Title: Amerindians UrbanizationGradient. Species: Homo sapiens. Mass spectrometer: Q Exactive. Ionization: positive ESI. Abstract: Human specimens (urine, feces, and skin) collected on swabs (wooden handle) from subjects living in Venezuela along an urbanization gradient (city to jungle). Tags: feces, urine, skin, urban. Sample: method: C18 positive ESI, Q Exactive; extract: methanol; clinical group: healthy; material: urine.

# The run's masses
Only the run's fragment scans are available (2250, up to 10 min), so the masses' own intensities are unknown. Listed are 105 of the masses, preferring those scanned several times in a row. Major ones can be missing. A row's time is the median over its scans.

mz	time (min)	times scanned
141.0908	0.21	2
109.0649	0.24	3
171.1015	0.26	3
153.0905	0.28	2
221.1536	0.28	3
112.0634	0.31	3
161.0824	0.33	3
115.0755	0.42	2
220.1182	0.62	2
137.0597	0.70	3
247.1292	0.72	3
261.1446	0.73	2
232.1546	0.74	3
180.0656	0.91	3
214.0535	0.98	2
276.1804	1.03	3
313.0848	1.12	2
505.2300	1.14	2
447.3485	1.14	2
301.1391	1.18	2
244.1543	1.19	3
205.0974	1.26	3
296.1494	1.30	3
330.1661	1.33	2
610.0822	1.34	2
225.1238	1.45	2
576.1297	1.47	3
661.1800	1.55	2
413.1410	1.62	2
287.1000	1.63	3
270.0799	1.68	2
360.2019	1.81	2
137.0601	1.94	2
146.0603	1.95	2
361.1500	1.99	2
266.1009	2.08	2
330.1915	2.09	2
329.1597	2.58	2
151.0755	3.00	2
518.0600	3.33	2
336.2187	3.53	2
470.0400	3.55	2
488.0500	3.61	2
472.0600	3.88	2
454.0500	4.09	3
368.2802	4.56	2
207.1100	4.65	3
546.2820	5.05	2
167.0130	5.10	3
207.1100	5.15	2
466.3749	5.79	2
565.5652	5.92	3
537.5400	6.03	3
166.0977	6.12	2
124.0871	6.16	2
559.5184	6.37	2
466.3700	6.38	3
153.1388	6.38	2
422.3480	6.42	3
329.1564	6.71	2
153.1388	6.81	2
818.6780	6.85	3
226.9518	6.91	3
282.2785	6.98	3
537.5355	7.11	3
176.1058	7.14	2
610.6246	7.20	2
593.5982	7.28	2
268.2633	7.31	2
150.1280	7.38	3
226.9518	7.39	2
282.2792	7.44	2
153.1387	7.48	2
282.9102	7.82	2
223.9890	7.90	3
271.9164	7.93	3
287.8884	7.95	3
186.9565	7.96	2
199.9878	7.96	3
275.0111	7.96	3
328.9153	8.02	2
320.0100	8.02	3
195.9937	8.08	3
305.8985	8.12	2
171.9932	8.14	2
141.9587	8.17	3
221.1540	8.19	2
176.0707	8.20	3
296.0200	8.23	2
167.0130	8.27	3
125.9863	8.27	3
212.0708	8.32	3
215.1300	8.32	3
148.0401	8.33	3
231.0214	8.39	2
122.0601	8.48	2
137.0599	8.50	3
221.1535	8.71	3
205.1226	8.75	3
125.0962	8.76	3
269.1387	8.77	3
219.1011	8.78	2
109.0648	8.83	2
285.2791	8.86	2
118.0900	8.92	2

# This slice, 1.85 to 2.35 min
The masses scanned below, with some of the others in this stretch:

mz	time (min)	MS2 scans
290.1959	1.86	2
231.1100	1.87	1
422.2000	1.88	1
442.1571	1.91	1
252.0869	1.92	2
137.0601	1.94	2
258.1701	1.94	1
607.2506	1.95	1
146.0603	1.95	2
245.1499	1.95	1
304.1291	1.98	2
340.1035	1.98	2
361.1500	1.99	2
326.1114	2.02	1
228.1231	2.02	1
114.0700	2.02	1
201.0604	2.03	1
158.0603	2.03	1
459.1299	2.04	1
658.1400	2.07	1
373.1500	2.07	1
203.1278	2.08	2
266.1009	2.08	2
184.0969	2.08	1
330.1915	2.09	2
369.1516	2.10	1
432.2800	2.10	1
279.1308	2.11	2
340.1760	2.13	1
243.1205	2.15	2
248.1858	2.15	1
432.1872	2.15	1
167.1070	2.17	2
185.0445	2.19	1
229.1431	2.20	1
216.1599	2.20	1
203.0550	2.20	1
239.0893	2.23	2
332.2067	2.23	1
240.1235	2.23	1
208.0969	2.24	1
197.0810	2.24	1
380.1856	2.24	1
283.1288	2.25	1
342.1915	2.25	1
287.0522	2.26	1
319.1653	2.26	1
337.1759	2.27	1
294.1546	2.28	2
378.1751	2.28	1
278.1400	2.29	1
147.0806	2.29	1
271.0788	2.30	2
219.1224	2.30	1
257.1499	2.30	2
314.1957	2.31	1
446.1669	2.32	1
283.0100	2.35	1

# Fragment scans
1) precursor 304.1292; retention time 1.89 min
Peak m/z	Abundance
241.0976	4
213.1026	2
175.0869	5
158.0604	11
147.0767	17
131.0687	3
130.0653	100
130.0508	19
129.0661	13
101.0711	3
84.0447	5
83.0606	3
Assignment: Ion formula C15H18N3O4+; adduct and structure open. Likely class: Carboxylic acids and derivatives.
Peak formulas, by exact mass:
84.0447 = C4H6NO+
129.0661 = C5H9N2O2+
130.0508 = C5H8NO3+
130.0653 = C9H8N+
147.0767 = C5H11N2O3+
158.0604 = C10H8NO+
175.0869 = C10H11N2O+
241.0976 = C14H13N2O2+ loss of CH5NO2

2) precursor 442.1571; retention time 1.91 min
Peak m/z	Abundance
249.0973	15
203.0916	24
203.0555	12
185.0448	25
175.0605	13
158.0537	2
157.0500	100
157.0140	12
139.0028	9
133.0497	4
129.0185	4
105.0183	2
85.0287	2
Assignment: Likely formula C16H24O13 ([M+NH4]+, ion C16H28NO13+). Likely class: Carboxylic acids and derivatives.
Peak formulas, by exact mass:
129.0185 = C5H5O4+
133.0497 = C5H9O4+
157.0140 = C6H5O5+
157.0500 = C7H9O4+
175.0605 = C7H11O5+
185.0448 = C8H9O5+
203.0555 = C8H11O6+
203.0916 = C9H15O5+
249.0973 = C10H17O7+

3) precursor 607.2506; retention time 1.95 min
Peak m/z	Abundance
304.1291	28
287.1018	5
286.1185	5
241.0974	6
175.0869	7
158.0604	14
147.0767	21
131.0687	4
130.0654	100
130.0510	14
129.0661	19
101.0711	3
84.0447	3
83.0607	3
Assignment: Ion formula C30H35N6O8+; adduct and structure open. Likely class: Carboxylic acids and derivatives.
Peak formulas, by exact mass:
129.0661 = C5H9N2O2+
130.0510 = C5H8NO3+
130.0654 = C9H8N+
147.0767 = C5H11N2O3+
158.0604 = C10H8NO+
175.0869 = C10H11N2O+
241.0974 = C14H13N2O2+
286.1185 = C15H16N3O3+
304.1291 = C15H18N3O4+

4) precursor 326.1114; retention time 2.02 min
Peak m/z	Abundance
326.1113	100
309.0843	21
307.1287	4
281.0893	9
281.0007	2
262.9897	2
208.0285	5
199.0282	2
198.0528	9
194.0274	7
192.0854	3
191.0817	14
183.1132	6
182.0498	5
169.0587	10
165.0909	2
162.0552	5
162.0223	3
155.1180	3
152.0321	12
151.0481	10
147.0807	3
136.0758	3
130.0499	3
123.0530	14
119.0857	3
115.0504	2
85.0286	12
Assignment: Tentatively indol-3-ylacetylglutamine, NC(=O)CCC(NC(=O)Cc1c[nH]c2ccccc12)C(=O)O or a related isomer (C15H17N3O4, [M+Na]+). Likely class: Carboxylic acids and derivatives.
Peak formulas, by exact mass:
85.0286 = C4H5O2+
115.0504 = C4H7N2O2+
119.0857 = C9H11+
123.0530 = C4H8N2NaO+
130.0499 = C5H8NO3+
136.0758 = C8H10NO+
147.0807 = C10H11O+
151.0481 = C5H8N2NaO2+
152.0321 = C5H7NNaO3+
162.0552 = C9H8NO2+
165.0909 = C10H13O2+
169.0587 = C5H10N2NaO3+
183.1132 = C9H15N2O2+
191.0817 = C10H11N2O2+
198.0528 = C10H9NNaO2+
281.0893 = C14H14N2NaO3+ loss of CH3NO
309.0843 = C15H14N2NaO4+ loss of NH3
326.1113 = C15H17N3NaO4+ (precursor)
Structure candidates for C15H17N3O4 [M+Na]+, most likely first:
indol-3-ylacetylglutamine, NC(=O)CCC(NC(=O)Cc1c[nH]c2ccccc12)C(=O)O (39%)
not listed (61%)

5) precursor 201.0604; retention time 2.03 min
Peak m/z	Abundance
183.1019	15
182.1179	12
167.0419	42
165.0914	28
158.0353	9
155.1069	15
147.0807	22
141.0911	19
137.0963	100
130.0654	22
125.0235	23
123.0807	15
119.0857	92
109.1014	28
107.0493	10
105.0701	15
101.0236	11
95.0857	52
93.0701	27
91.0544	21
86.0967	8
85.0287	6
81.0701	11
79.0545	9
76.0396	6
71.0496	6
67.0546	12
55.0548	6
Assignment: Low-mass fragments fit 130.0654 C9H8N+, 76.0396 C2H6NO2+, 55.0548 C4H7+. Possible markers: 130.0654 (indole methylene).

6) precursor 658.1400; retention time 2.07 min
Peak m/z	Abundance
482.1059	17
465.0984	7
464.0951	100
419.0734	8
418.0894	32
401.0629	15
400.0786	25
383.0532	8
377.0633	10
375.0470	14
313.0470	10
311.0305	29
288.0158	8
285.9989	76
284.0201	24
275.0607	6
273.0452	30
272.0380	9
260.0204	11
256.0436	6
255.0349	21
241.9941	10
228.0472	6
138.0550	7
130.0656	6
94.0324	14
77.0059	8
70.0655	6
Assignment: Losses from the precursor: C6H8O6 to 482.1059. Low-mass fragments fit 130.0656 C9H8N+, 70.0655 C4H8N+.

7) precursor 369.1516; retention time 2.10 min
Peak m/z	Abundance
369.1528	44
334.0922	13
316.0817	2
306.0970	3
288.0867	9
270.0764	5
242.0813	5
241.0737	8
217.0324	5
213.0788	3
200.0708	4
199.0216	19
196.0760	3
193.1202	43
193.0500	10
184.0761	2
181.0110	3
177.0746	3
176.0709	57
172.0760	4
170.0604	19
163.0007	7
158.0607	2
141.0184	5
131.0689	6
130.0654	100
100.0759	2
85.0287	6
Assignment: Likely formula C16H26O8 ([M+Na]+, ion C16H26NaO8+). Some main peaks are unassigned, so the spectrum may be mixed.

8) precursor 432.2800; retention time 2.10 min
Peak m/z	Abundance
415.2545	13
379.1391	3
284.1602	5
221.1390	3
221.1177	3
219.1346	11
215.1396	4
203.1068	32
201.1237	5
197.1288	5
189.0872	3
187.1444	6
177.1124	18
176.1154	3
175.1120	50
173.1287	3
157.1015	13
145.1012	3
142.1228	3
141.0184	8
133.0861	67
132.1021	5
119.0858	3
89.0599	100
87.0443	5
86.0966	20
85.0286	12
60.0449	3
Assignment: Ion formula C18H42NO10+; adduct and structure open. Another ion of the same compound would help confirm this.
Peak formulas, by exact mass:
85.0286 = C4H5O2+
87.0443 = C4H7O2+
89.0599 = C4H9O2+
133.0861 = C6H13O3+
141.0184 = C6H5O4+
157.1015 = C12H13+
175.1120 = C12H15O+
177.1124 = C8H17O4+
203.1068 = C13H15O2+
415.2545 = C18H39O10+ loss of NH3

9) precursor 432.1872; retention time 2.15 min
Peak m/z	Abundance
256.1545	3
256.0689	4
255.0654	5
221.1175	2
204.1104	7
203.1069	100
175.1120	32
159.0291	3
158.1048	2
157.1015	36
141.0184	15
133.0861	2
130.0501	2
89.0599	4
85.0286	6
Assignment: Likely formula C19H26O10 ([M+NH4]+, ion C19H30NO10+).
Peak formulas, by exact mass:
85.0286 = C4H5O2+
141.0184 = C6H5O4+
157.1015 = C12H13+
175.1120 = C12H15O+
203.1069 = C13H15O2+

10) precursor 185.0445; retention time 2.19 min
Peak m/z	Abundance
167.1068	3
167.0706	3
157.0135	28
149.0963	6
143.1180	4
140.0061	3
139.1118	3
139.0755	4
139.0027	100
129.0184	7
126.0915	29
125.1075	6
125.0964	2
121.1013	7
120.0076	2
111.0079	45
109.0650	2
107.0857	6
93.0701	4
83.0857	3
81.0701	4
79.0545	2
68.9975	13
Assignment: Likely formula C8H8O5 ([M+H]+, ion C8H9O5+).
Peak formulas, by exact mass:
68.9975 = C3HO2+
111.0079 = C5H3O3+ loss of C3H6O2
129.0184 = C5H5O4+ loss of C3H4O
157.0135 = C6H5O5+ loss of C2H4

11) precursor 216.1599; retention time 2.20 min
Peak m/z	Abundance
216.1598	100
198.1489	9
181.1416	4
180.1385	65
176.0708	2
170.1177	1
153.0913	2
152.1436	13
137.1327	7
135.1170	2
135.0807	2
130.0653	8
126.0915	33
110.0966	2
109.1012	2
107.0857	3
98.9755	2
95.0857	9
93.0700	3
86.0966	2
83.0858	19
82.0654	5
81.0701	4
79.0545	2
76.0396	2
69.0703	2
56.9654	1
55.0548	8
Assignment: Ion formula C11H22NO3+; adduct and structure open.
Peak formulas, by exact mass:
55.0548 = C4H7+
81.0701 = C6H9+
82.0654 = C5H8N+
83.0858 = C6H11+
93.0700 = C7H9+
95.0857 = C7H11+
126.0915 = C7H12NO+ loss of C4H10O2
137.1327 = C10H17+ loss of CH5NO3
152.1436 = C10H18N+ loss of CH2O2 + H2O
180.1385 = C11H18NO+ loss of 2 H2O
198.1489 = C11H20NO2+ loss of H2O
216.1598 = C11H22NO3+ (precursor)

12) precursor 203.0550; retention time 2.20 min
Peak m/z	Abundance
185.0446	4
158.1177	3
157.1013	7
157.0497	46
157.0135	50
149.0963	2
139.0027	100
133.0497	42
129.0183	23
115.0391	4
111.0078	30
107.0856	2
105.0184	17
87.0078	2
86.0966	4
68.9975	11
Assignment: Ion formula C8H11O6+; adduct and structure open.
Peak formulas, by exact mass:
68.9975 = C3HO2+
105.0184 = C3H5O4+ loss of C5H6O2
111.0078 = C5H3O3+ loss of C3H8O3
129.0183 = C5H5O4+ loss of C3H6O2
133.0497 = C5H9O4+ loss of C3H2O2
157.0135 = C6H5O5+ loss of C2H6O
157.0497 = C7H9O4+ loss of CH2O2
185.0446 = C8H9O5+ loss of H2O

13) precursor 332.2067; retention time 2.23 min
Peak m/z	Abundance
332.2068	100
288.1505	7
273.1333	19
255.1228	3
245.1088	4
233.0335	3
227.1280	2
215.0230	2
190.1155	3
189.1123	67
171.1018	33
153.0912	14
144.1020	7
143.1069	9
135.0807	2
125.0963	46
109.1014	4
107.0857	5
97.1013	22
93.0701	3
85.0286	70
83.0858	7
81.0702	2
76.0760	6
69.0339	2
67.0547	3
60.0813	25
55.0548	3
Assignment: Fragments are those of a acylcarnitine. Mass fits CAR 9:1;O2, C16H29NO6, as [M+H]+.
Peak formulas, by exact mass:
55.0548 = C4H7+
60.0813 = C3H10N+
67.0547 = C5H7+
76.0760 = C3H10NO+
83.0858 = C6H11+
85.0286 = C4H5O2+
93.0701 = C7H9+
97.1013 = C7H13+
107.0857 = C8H11+
109.1014 = C8H13+
125.0963 = C8H13O+
143.1069 = C8H15O2+
144.1020 = C7H14NO2+
153.0912 = C9H13O2+
171.1018 = C9H15O3+
189.1123 = C9H17O4+
255.1228 = C13H19O5+
273.1333 = C13H21O6+ loss of C3H9N
332.2068 = C16H30NO6+ (precursor)

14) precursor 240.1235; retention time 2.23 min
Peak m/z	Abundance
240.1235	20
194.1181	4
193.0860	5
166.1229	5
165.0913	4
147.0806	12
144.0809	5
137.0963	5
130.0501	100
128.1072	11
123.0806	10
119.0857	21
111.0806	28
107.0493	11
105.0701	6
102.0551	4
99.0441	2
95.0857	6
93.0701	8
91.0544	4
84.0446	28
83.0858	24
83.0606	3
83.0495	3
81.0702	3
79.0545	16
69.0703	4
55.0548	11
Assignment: Ion formula C12H18NO4+; adduct and structure open. Likely class: Carboxylic acids and derivatives.
Peak formulas, by exact mass:
55.0548 = C4H7+
69.0703 = C5H9+
79.0545 = C6H7+
83.0858 = C6H11+
84.0446 = C4H6NO+
91.0544 = C7H7+
93.0701 = C7H9+
95.0857 = C7H11+
102.0551 = C4H8NO2+
105.0701 = C8H9+
107.0493 = C7H7O+
111.0806 = C7H11O+
119.0857 = C9H11+
123.0806 = C8H11O+
128.1072 = C7H14NO+
130.0501 = C5H8NO3+
137.0963 = C9H13O+
144.0809 = C10H10N+
147.0806 = C10H11O+ loss of C2H7NO3
166.1229 = C10H16NO+ loss of C2H2O3
193.0860 = C11H13O3+ loss of CH5NO
194.1181 = C11H16NO2+ loss of CH2O2
240.1235 = C12H18NO4+ (precursor)
Structure candidates for C12H19NO5 [M+H-H2O]+, most likely first:
2-[[(E)-hept-2-enoyl]amino]pentanedioic acid, CCCCC=CC(=O)NC(CCC(=O)O)C(=O)O (37%)
not listed (63%)

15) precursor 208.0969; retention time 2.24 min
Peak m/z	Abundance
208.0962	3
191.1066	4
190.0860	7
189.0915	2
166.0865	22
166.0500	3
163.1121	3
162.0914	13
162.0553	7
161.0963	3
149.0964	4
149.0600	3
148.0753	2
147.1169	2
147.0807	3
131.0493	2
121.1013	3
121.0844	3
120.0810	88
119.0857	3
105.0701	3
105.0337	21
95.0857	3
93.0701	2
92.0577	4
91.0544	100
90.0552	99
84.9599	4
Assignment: Likely formula C11H13NO3 ([M+H]+, ion C11H14NO3+).
Peak formulas, by exact mass:
90.0552 = C3H8NO2+
91.0544 = C7H7+
105.0337 = C7H5O+
120.0810 = C8H10N+ loss of C3H4O3
162.0553 = C9H8NO2+ loss of C2H6O
162.0914 = C10H12NO+ loss of CH2O2
166.0865 = C9H12NO2+ loss of C2H2O
190.0860 = C11H12NO2+ loss of H2O
208.0962 = C11H14NO3+ (precursor)
Structure candidates for C11H13NO3 [M+H]+, most likely first:
phenylacetylalanine, CC(NC(=O)Cc1ccccc1)C(=O)O (20%)
not listed (80%)

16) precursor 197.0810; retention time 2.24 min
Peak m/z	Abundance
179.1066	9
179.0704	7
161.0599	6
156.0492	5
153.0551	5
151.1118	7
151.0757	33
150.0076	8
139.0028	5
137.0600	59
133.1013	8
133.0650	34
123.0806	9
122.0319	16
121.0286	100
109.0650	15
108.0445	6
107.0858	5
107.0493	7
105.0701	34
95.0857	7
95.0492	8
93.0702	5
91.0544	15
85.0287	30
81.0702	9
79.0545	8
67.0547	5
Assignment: Ion formula C10H13O4+; adduct and structure open.
Peak formulas, by exact mass:
67.0547 = C5H7+
79.0545 = C6H7+
81.0702 = C6H9+
85.0287 = C4H5O2+
91.0544 = C7H7+
93.0702 = C7H9+
95.0492 = C6H7O+
95.0857 = C7H11+
105.0701 = C8H9+ loss of C2H4O4
107.0493 = C7H7O+ loss of C3H6O3
107.0858 = C8H11+ loss of C2H2O4
109.0650 = C7H9O+ loss of C3H4O3
121.0286 = C7H5O2+ loss of C3H8O2
123.0806 = C8H11O+ loss of C2H2O3
133.0650 = C9H9O+ loss of CH2O2 + H2O
137.0600 = C8H9O2+ loss of C2H4O2
151.0757 = C9H11O2+ loss of CH2O2
153.0551 = C8H9O3+ loss of C2H4O
161.0599 = C10H9O2+ loss of 2 H2O
179.0704 = C10H11O3+ loss of H2O

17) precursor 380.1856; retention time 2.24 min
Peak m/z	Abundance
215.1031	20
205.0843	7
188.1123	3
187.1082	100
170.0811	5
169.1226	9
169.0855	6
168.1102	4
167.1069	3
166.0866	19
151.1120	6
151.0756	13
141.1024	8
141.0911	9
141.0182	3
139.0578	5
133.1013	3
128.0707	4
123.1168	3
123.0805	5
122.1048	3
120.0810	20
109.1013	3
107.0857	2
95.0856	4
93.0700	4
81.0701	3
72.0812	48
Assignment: Low-mass fragments fit 169.1226 C10H17O2+, 151.1120 C10H15O+, 141.1024 C7H13N2O+, 120.0810 C8H10N+, 72.0812 C4H10N+. Possible markers: 120.0810 (phenylalanine immonium). Formula candidates: C15H30N3O6S+, score 0.25.

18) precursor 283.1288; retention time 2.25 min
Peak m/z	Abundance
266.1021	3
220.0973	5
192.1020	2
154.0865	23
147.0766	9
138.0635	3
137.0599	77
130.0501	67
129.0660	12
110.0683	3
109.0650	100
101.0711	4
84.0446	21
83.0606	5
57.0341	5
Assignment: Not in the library, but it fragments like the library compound (CC=CC=CC(=O)NC(CCC(N)=O)C(=O)O) offset by +42.0106 = +C2H2O. Formula C13H18N2O5, [M+H]+. The link is tentative.
Peak formulas, by exact mass:
57.0341 = C3H5O+
83.0606 = C4H7N2+
84.0446 = C4H6NO+
101.0711 = C4H9N2O+
109.0650 = C7H9O+
129.0660 = C5H9N2O2+
130.0501 = C5H8NO3+
137.0599 = C8H9O2+
147.0766 = C5H11N2O3+
154.0865 = C8H12NO2+
266.1021 = C13H16NO5+ loss of NH3

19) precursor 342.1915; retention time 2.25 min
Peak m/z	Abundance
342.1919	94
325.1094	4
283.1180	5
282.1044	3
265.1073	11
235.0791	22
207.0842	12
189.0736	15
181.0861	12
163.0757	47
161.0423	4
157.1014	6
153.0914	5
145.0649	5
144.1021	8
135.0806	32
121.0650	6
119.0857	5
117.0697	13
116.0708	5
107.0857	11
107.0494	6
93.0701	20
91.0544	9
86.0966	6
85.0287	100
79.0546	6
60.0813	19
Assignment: Fragments are those of a acylcarnitine. Mass fits CAR 10:3;O2, C17H27NO6, as [M+H]+.
Peak formulas, by exact mass:
60.0813 = C3H10N+
79.0546 = C6H7+
85.0287 = C4H5O2+
86.0966 = C5H12N+
91.0544 = C7H7+
93.0701 = C7H9+
107.0494 = C7H7O+
107.0857 = C8H11+
116.0708 = C5H10NO2+
117.0697 = C9H9+
119.0857 = C9H11+
121.0650 = C8H9O+
135.0806 = C9H11O+
144.1021 = C7H14NO2+
145.0649 = C10H9O+
153.0914 = C9H13O2+
157.1014 = C12H13+
163.0757 = C10H11O2+
181.0861 = C10H13O3+
265.1073 = C14H17O5+
283.1180 = C14H19O6+ loss of C3H9N
342.1919 = C17H28NO6+ (precursor)

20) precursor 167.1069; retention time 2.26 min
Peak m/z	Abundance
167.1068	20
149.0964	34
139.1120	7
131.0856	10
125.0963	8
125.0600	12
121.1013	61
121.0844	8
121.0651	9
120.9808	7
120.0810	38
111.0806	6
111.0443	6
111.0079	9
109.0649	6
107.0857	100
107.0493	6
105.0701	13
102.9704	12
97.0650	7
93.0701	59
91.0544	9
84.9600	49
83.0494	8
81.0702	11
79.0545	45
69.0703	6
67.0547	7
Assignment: Losses from the precursor: H2O to 149.0964, C3H6 to 125.0600, CH2O2 to 121.1013, C2H4O2 to 107.0857. Formula candidates: C10H15O2+, score 0.92. Assuming C10H15O2+: peaks explained: 149.0964 C10H13O+, 139.1120 C9H15O+, 131.0856 C10H11+, 125.0963 C8H13O+, 125.0600 C7H9O2+, 121.1013 C9H13+, 121.0651 C8H9O+, 111.0806 C7H11O+, 111.0443 C6H7O2+, 109.0649 C7H9O+, 107.0857 C8H11+, 107.0493 C7H7O+, 105.0701 C8H9+, 97.0650 C6H9O+, 93.0701 C7H9+, 91.0544 C7H7+, 83.0494 C5H7O+, 81.0702 C6H9+, 79.0545 C6H7+, 69.0703 C5H9+, 67.0547 C5H7+.

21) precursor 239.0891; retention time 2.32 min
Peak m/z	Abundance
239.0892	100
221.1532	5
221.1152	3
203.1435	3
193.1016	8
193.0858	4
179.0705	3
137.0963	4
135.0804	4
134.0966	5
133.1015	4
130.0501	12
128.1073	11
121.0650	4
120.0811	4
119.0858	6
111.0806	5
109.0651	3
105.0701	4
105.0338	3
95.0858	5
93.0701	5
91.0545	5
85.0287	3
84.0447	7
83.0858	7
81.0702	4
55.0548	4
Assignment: Low-mass fragments fit 137.0963 C9H13O+, 134.0966 C9H12N+, 130.0501 C5H8NO3+, 120.0811 C8H10N+, 111.0806 C7H11O+, 109.0651 C7H9O+, 95.0858 C7H11+, 93.0701 C7H9+, 85.0287 C4H5O2+, 84.0447 C4H6NO+, 83.0858 C6H11+, 81.0702 C6H9+, 55.0548 C4H7+. Possible markers: 120.0811 (phenylalanine immonium), 84.0447 (glutamate or glutamine fragment).

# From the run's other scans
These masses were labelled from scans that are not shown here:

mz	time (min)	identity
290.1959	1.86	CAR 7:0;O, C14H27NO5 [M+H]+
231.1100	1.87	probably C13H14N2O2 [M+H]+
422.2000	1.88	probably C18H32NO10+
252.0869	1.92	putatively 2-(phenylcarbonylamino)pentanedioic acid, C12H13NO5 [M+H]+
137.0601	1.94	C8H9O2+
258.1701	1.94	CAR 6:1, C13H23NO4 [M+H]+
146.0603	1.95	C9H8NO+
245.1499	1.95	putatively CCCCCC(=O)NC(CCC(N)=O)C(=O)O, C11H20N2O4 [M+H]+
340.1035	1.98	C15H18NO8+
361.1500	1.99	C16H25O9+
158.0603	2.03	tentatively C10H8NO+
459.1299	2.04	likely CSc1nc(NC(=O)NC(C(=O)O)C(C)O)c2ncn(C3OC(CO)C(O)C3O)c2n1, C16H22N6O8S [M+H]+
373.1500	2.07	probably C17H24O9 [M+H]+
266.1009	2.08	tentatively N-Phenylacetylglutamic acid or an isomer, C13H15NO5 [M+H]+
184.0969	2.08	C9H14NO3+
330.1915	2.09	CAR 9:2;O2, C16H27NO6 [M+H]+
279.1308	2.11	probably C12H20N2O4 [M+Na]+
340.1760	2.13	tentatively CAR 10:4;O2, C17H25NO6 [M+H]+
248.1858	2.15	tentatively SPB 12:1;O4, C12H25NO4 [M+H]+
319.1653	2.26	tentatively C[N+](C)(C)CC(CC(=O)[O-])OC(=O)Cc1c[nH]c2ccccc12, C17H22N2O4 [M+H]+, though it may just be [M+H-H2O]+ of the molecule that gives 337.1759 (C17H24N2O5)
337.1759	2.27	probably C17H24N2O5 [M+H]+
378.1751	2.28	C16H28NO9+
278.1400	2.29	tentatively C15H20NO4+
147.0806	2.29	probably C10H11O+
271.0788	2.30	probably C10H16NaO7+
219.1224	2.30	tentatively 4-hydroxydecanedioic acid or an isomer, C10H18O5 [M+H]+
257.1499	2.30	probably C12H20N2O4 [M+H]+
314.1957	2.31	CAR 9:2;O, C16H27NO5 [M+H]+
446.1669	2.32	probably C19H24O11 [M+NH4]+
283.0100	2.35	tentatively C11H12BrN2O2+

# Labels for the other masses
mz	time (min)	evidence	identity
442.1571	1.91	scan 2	probably C16H24O13 [M+NH4]+
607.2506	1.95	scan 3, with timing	probably [2M+H]+ of the molecule that gives 326.1114 (tentatively indol-3-ylacetylglutamine or an isomer)
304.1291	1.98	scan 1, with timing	probably [M+H]+ of the molecule that gives 326.1114 (tentatively indol-3-ylacetylglutamine or an isomer)
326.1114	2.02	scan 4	tentatively indol-3-ylacetylglutamine or an isomer, C15H17N3O4 [M+Na]+
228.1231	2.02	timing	probably [M+H-NH3]+ of the molecule that gives 245.1499 (putatively CCCCCC(=O)NC(CCC(N)=O)C(=O)O)
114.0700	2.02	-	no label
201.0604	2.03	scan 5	no label
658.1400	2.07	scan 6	no label
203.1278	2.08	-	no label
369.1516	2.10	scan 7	probably C16H26O8 [M+Na]+ (the spectrum may be mixed)
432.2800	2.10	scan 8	probably C18H42NO10+
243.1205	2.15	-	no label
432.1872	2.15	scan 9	probably C19H26O10 [M+NH4]+
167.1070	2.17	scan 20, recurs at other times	no label (perhaps background, or a peak's tail)
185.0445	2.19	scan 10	probably C8H8O5 [M+H]+
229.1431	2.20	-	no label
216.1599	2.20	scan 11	C11H22NO3+
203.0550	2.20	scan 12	C8H11O6+
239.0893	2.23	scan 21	no label
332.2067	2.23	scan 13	CAR 9:1;O2, C16H29NO6 [M+H]+
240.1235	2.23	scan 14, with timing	probably [M+H-NH3]+ of the molecule that gives 257.1499 (C12H20N2O4)
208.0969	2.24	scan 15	probably C11H13NO3 [M+H]+
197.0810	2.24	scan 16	C10H13O4+
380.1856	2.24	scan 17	no label
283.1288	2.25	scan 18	probably C13H18N2O5 [M+H]+
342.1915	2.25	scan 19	CAR 10:3;O2, C17H27NO6 [M+H]+
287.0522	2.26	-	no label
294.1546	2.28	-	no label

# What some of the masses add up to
- At 1.95 min, 2 masses probably come from one molecule, putatively CCCCCC(=O)NC(CCC(N)=O)C(=O)O (C11H20N2O4): 245.1499 [M+H]+ and 228.1231 [M+H-NH3]+.
- At 2.02 min, 3 masses probably come from one molecule, tentatively indol-3-ylacetylglutamine or an isomer (C15H17N3O4): 326.1114 [M+Na]+, 304.1291 [M+H]+ and 607.2506 [2M+H]+.
- At 2.30 min, 2 masses probably come from one molecule, C12H20N2O4: 257.1499 [M+H]+ and 240.1235 [M+H-NH3]+.